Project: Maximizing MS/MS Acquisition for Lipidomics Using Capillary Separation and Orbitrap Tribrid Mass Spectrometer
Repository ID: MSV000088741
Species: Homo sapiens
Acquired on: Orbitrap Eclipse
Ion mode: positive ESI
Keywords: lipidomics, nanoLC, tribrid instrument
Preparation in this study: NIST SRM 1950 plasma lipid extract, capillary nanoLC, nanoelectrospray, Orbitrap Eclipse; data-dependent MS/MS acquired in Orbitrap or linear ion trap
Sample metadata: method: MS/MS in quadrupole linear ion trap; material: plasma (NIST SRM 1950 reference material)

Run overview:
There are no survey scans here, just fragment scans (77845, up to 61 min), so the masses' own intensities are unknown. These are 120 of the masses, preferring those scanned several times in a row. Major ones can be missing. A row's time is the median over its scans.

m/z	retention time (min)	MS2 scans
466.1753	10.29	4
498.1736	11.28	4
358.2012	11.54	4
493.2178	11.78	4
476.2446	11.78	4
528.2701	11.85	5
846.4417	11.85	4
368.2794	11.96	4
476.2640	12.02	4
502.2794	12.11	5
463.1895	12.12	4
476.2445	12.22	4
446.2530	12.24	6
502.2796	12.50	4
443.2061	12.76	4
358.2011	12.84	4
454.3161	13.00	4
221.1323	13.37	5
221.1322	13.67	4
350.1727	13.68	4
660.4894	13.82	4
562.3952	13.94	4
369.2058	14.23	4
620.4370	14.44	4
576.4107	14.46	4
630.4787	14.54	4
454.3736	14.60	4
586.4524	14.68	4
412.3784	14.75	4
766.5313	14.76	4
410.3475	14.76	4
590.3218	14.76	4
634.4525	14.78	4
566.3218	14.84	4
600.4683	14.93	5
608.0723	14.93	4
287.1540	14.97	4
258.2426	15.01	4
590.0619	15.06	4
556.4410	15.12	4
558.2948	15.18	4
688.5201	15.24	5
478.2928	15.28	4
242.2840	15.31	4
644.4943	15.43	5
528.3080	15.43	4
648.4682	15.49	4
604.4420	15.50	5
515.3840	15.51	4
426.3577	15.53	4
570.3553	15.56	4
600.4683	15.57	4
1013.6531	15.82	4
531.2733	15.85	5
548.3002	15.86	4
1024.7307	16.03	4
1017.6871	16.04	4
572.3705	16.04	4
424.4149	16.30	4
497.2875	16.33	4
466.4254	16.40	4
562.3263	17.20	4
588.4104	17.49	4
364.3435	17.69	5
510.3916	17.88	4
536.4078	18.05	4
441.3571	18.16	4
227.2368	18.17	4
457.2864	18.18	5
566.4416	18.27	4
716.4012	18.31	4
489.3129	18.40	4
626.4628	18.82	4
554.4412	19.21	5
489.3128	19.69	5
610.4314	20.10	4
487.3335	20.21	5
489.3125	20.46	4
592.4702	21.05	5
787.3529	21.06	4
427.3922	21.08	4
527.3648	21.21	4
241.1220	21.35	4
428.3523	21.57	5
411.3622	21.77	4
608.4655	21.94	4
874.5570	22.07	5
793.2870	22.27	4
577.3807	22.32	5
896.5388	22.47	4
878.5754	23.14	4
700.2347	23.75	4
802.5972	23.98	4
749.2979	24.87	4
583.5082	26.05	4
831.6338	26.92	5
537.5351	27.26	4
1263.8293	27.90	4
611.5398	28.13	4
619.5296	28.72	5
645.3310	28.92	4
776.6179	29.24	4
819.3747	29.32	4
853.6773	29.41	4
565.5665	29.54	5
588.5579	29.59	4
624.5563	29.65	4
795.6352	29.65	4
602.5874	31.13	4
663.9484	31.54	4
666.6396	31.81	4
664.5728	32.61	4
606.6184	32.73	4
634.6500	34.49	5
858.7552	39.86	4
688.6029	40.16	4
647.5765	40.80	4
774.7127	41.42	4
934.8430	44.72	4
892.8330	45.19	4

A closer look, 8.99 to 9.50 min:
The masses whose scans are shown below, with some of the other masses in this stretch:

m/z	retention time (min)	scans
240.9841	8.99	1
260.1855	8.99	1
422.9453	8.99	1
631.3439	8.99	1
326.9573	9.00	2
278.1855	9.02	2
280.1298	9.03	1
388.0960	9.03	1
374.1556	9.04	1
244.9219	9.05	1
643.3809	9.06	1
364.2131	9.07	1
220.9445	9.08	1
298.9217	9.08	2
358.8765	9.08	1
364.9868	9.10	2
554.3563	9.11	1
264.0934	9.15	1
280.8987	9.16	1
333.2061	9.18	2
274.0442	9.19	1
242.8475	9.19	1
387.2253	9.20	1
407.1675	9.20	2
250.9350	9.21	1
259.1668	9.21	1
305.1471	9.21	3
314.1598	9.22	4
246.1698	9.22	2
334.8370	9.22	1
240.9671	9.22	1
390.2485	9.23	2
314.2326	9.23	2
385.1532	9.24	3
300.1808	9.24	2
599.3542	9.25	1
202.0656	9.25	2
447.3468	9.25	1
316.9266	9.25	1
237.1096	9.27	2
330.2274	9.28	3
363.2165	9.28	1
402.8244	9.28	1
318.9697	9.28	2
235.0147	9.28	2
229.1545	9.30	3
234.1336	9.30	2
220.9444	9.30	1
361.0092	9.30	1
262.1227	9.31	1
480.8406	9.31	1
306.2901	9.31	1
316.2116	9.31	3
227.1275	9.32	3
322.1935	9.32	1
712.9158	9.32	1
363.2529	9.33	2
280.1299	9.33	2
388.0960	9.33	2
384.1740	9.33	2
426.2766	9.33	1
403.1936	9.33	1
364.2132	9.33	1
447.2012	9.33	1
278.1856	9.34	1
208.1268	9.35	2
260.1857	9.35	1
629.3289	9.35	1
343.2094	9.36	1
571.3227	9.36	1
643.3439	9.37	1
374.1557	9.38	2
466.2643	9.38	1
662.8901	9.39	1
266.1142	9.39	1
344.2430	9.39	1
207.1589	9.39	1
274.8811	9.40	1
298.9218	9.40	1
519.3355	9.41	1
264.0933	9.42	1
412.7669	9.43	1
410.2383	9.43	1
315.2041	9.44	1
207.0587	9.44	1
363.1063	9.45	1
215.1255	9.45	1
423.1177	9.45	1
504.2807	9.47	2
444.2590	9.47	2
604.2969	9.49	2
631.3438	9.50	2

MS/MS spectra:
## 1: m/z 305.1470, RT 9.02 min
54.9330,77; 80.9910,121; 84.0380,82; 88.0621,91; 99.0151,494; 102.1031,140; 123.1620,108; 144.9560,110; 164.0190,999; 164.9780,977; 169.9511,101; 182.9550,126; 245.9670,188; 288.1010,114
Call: Tentative composition C14H22N2NaO4+. This ion alone may not settle the call. Much of the strong signal is not assigned to this ion.

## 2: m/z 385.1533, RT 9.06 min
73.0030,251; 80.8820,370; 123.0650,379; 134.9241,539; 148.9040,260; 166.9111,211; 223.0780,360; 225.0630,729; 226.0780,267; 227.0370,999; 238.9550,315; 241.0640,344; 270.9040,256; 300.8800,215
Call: No formula scored well. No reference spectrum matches.

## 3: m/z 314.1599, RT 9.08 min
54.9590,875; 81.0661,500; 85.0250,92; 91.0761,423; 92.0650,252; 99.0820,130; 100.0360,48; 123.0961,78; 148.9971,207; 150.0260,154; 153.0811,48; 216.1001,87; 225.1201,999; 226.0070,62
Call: Tentative composition C15H24NO6+. Much of the strong signal is not assigned to this ion.

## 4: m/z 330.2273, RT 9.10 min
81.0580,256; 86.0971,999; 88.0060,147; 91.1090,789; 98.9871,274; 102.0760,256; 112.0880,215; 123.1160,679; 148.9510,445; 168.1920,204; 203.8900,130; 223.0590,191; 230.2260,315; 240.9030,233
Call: Tentative composition C17H32NO5+.

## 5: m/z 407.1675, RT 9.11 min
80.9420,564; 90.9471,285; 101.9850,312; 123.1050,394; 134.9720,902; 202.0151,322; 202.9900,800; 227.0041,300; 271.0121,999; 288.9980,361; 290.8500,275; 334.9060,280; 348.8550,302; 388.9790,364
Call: Tentative composition C19H28NaO8+.

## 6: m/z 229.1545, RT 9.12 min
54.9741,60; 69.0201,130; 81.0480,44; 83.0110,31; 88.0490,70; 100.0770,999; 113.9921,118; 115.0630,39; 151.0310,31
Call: Tentative composition C11H21N2O3+. This scan alone may not settle the call.

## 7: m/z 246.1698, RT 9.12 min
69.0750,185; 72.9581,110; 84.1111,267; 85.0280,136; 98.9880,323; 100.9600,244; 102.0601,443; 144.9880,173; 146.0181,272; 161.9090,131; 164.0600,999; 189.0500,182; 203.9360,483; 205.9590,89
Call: Tentative composition C12H24NO4+. Much of the strong signal is not assigned to this ion.

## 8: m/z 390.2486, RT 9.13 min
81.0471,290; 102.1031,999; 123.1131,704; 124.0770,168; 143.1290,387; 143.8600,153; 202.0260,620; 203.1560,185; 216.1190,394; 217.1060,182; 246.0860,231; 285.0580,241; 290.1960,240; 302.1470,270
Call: Tentative composition C19H36NO7+.

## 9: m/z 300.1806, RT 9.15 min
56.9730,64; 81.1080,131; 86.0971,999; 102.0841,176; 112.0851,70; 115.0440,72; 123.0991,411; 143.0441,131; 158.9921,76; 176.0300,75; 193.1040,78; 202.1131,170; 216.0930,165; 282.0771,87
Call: Tentative composition C15H26NO5+.

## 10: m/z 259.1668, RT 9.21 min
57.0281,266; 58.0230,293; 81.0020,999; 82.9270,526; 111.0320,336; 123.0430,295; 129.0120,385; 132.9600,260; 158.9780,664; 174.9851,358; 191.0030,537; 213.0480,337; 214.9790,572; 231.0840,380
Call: No formula scored well. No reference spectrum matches.

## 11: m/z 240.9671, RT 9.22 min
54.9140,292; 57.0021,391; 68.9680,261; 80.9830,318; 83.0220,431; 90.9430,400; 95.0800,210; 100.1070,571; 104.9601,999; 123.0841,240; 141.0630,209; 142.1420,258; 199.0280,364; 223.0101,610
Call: No formula scored well. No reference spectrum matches.

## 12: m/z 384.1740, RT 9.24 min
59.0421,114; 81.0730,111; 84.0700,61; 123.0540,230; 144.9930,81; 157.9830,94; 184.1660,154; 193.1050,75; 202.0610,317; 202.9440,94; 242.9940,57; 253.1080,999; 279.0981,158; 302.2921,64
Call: Tentative composition C21H26N3O2S+.
Peaks: 253.1080 C16H15NO2+•; 202.0610 C10H8N3O2+; 123.0540 C6H7N2O+

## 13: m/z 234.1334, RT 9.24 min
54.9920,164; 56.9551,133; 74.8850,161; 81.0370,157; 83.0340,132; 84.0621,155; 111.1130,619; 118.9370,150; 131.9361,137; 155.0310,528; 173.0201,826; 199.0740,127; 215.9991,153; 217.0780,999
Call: Tentative composition C10H20NO5+. Much of the strong signal is not assigned to this ion.

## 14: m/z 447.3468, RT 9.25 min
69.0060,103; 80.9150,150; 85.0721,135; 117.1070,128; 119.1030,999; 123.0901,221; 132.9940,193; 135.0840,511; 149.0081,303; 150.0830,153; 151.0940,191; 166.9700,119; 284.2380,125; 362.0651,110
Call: Tentative composition C28H47O4+. Much of the strong signal is not assigned to this ion.

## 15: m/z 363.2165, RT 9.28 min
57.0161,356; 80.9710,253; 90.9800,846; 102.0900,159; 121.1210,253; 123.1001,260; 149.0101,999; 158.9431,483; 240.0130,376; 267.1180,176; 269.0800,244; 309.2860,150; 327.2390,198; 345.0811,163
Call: Tentative composition C21H31O5+. This scan alone may not settle the call. Much of the strong signal is not assigned to this ion.

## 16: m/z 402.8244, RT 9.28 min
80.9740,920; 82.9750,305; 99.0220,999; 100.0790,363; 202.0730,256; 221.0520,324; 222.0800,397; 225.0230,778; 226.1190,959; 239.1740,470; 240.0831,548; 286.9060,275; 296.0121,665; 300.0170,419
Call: Likely inorganic or metal-containing ion. This scan alone may not settle the call.

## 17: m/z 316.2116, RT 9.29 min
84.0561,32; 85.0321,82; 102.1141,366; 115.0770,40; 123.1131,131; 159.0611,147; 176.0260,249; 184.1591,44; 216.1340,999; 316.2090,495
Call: Ion formula C16H30NO5+; adduct and structure open. This scan alone may not settle the call.

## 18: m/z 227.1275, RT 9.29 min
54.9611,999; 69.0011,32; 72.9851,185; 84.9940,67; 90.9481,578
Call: Ion formula C12H19O4+; adduct and structure open. This scan alone may not settle the call. Much of the strong signal is not assigned to this ion.

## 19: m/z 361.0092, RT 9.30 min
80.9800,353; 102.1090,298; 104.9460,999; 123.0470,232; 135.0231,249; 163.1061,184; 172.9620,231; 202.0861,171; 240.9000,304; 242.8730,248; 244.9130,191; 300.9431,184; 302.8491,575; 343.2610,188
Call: Likely inorganic or metal-containing ion. This scan alone may not settle the call.

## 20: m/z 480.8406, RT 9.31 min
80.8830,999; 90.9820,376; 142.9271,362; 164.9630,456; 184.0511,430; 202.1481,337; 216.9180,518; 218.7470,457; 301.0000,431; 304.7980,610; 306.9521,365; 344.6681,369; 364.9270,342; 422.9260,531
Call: Likely inorganic or metal-containing ion.

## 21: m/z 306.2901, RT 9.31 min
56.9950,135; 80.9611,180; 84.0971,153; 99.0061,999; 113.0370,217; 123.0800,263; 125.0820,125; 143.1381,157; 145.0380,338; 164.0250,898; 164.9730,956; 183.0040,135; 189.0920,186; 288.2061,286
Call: No formula scored well. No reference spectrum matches.

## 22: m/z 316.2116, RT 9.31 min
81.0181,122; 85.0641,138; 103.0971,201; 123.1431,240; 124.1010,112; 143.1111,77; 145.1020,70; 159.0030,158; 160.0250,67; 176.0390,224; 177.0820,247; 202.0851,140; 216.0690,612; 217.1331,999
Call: Tentative composition C16H30NO5+. This scan alone may not settle the call. Much of the strong signal is not assigned to this ion.

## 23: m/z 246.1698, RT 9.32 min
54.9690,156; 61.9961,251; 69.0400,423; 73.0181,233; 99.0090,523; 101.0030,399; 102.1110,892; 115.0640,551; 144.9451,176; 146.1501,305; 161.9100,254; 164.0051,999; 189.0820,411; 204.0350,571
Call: Tentative composition C12H24NO4+. Much of the strong signal is not assigned to this ion.

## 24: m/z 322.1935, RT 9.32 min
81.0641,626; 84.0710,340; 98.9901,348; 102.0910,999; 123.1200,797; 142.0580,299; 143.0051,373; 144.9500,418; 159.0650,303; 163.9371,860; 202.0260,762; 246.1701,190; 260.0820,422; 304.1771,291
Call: No formula scored well. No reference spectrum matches.

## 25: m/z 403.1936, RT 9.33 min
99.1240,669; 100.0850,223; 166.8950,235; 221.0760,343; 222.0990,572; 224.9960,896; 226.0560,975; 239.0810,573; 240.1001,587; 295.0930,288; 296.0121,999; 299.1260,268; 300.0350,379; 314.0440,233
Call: No formula scored well. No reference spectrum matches.

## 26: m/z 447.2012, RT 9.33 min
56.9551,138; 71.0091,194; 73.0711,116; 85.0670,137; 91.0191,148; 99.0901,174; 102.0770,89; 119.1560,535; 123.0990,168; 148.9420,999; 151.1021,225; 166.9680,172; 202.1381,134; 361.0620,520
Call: Tentative composition C24H31O8+. This scan alone may not settle the call. Much of the strong signal is not assigned to this ion.

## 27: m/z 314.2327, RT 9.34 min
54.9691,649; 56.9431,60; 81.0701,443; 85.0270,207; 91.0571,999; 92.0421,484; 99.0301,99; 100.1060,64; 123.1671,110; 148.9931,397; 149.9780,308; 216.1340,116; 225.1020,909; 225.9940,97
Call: Tentative composition C17H32NO4+. Much of the strong signal is not assigned to this ion.

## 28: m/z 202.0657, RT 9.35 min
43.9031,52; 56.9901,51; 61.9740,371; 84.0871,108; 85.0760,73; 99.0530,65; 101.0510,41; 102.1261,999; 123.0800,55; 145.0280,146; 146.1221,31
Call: No formula scored well. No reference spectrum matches.

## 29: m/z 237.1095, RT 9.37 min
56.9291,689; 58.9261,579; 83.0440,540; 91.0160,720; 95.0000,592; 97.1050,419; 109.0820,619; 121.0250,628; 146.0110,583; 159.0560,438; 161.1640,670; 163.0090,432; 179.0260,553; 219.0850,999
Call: No formula scored well. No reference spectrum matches.

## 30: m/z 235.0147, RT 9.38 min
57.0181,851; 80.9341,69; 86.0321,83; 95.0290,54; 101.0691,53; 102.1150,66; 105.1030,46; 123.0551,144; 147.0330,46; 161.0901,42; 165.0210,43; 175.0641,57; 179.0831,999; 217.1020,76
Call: Tentative composition C8H8N2NaO3S+. This ion alone may not settle the call.

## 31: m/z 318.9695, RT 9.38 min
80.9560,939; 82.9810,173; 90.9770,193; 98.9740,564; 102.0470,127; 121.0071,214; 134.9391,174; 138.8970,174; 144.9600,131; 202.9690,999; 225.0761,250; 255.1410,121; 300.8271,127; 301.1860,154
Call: Likely inorganic or metal-containing ion. This scan alone may not settle the call.

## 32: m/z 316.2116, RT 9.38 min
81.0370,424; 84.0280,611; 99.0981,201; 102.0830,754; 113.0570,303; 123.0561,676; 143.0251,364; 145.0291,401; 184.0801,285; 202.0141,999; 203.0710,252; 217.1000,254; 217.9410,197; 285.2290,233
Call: Ion formula C16H30NO5+; adduct and structure open. This scan alone may not settle the call. Much of the strong signal is not assigned to this ion.

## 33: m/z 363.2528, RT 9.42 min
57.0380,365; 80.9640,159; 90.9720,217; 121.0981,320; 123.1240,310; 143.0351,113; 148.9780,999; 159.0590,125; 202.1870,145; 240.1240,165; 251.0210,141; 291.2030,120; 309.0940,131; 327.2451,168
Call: Tentative composition C22H35O4+. Much of the strong signal is not assigned to this ion.

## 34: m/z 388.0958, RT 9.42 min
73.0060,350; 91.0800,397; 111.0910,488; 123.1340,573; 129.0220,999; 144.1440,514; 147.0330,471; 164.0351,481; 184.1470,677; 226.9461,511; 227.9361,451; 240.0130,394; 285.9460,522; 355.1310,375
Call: No formula scored well. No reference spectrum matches.

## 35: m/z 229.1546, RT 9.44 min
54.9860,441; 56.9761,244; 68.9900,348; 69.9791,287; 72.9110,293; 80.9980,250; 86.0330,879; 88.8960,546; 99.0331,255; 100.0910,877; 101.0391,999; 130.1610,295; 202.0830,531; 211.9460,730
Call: Tentative composition C11H21N2O3+. This scan alone may not settle the call. Much of the strong signal is not assigned to this ion.

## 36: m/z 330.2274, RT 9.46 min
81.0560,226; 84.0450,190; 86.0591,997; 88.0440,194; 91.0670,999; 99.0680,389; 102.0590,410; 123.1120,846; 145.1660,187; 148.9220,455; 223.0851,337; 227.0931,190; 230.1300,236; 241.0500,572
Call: Tentative composition C17H32NO5+. Much of the strong signal is not assigned to this ion.

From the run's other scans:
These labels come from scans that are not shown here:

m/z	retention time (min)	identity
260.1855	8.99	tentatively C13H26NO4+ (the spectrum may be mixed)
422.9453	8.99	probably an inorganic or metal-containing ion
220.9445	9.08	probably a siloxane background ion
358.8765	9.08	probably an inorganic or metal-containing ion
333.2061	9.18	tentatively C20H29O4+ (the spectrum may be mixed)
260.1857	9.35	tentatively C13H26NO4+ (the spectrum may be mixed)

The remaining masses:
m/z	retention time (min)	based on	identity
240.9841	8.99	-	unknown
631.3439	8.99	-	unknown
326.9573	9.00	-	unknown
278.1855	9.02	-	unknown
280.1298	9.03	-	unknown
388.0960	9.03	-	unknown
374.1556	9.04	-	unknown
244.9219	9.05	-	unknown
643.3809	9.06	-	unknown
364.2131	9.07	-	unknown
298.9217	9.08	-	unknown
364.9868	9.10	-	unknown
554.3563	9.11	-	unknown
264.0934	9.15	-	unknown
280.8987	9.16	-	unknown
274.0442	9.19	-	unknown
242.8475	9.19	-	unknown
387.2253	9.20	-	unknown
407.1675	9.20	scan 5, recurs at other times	tentatively C19H28NaO8+ (perhaps background, or a peak's tail)
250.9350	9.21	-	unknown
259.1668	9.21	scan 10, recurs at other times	unknown (perhaps background, or a peak's tail)
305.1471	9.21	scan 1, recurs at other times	tentatively C14H22N2NaO4+ (the spectrum may be mixed) (perhaps background, or a peak's tail)
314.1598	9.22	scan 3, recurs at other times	tentatively C15H24NO6+ (the spectrum may be mixed) (perhaps background, or a peak's tail)
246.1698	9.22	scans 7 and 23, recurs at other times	tentatively C12H24NO4+ (the spectrum may be mixed) (perhaps background, or a peak's tail)
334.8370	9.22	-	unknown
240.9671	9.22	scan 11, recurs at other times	unknown (perhaps background, or a peak's tail)
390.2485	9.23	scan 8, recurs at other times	tentatively C19H36NO7+ (perhaps background, or a peak's tail)
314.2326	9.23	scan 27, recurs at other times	tentatively C17H32NO4+ (the spectrum may be mixed) (perhaps background, or a peak's tail)
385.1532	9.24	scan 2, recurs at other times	unknown (perhaps background, or a peak's tail)
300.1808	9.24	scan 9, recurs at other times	tentatively C15H26NO5+ (perhaps background, or a peak's tail)
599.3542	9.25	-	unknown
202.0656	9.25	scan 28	unknown
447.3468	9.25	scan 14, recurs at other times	tentatively C28H47O4+ (the spectrum may be mixed) (perhaps background, or a peak's tail)
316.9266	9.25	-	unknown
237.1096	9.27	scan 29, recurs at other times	unknown (perhaps background, or a peak's tail)
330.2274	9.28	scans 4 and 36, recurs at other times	tentatively C17H32NO5+ (perhaps background, or a peak's tail)
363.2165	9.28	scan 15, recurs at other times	tentatively C21H31O5+ (the spectrum may be mixed) (perhaps background, or a peak's tail)
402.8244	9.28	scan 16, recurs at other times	probably an inorganic or metal-containing ion (perhaps background, or a peak's tail)
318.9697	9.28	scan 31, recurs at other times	probably an inorganic or metal-containing ion (perhaps background, or a peak's tail)
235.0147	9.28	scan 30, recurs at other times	tentatively C8H8N2NaO3S+ (perhaps background, or a peak's tail)
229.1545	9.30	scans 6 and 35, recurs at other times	tentatively C11H21N2O3+ (perhaps background, or a peak's tail)
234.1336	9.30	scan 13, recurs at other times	tentatively C10H20NO5+ (the spectrum may be mixed) (perhaps background, or a peak's tail)
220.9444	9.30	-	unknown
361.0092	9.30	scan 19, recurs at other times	probably an inorganic or metal-containing ion (perhaps background, or a peak's tail)
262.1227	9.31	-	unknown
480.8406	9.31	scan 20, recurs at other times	probably an inorganic or metal-containing ion (perhaps background, or a peak's tail)
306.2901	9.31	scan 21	unknown
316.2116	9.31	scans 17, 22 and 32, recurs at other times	probably C16H30NO5+ (perhaps background, or a peak's tail)
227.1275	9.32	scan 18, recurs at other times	probably C12H19O4+ (the spectrum may be mixed) (perhaps background, or a peak's tail)
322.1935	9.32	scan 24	unknown
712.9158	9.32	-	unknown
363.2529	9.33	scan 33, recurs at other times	tentatively C22H35O4+ (the spectrum may be mixed) (perhaps background, or a peak's tail)
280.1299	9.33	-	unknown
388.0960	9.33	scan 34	unknown
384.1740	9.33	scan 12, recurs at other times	tentatively C21H26N3O2S+ (perhaps background, or a peak's tail)
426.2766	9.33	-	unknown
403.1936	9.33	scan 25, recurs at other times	unknown (perhaps background, or a peak's tail)
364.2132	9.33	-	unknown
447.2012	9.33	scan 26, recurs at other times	tentatively C24H31O8+ (the spectrum may be mixed) (perhaps background, or a peak's tail)
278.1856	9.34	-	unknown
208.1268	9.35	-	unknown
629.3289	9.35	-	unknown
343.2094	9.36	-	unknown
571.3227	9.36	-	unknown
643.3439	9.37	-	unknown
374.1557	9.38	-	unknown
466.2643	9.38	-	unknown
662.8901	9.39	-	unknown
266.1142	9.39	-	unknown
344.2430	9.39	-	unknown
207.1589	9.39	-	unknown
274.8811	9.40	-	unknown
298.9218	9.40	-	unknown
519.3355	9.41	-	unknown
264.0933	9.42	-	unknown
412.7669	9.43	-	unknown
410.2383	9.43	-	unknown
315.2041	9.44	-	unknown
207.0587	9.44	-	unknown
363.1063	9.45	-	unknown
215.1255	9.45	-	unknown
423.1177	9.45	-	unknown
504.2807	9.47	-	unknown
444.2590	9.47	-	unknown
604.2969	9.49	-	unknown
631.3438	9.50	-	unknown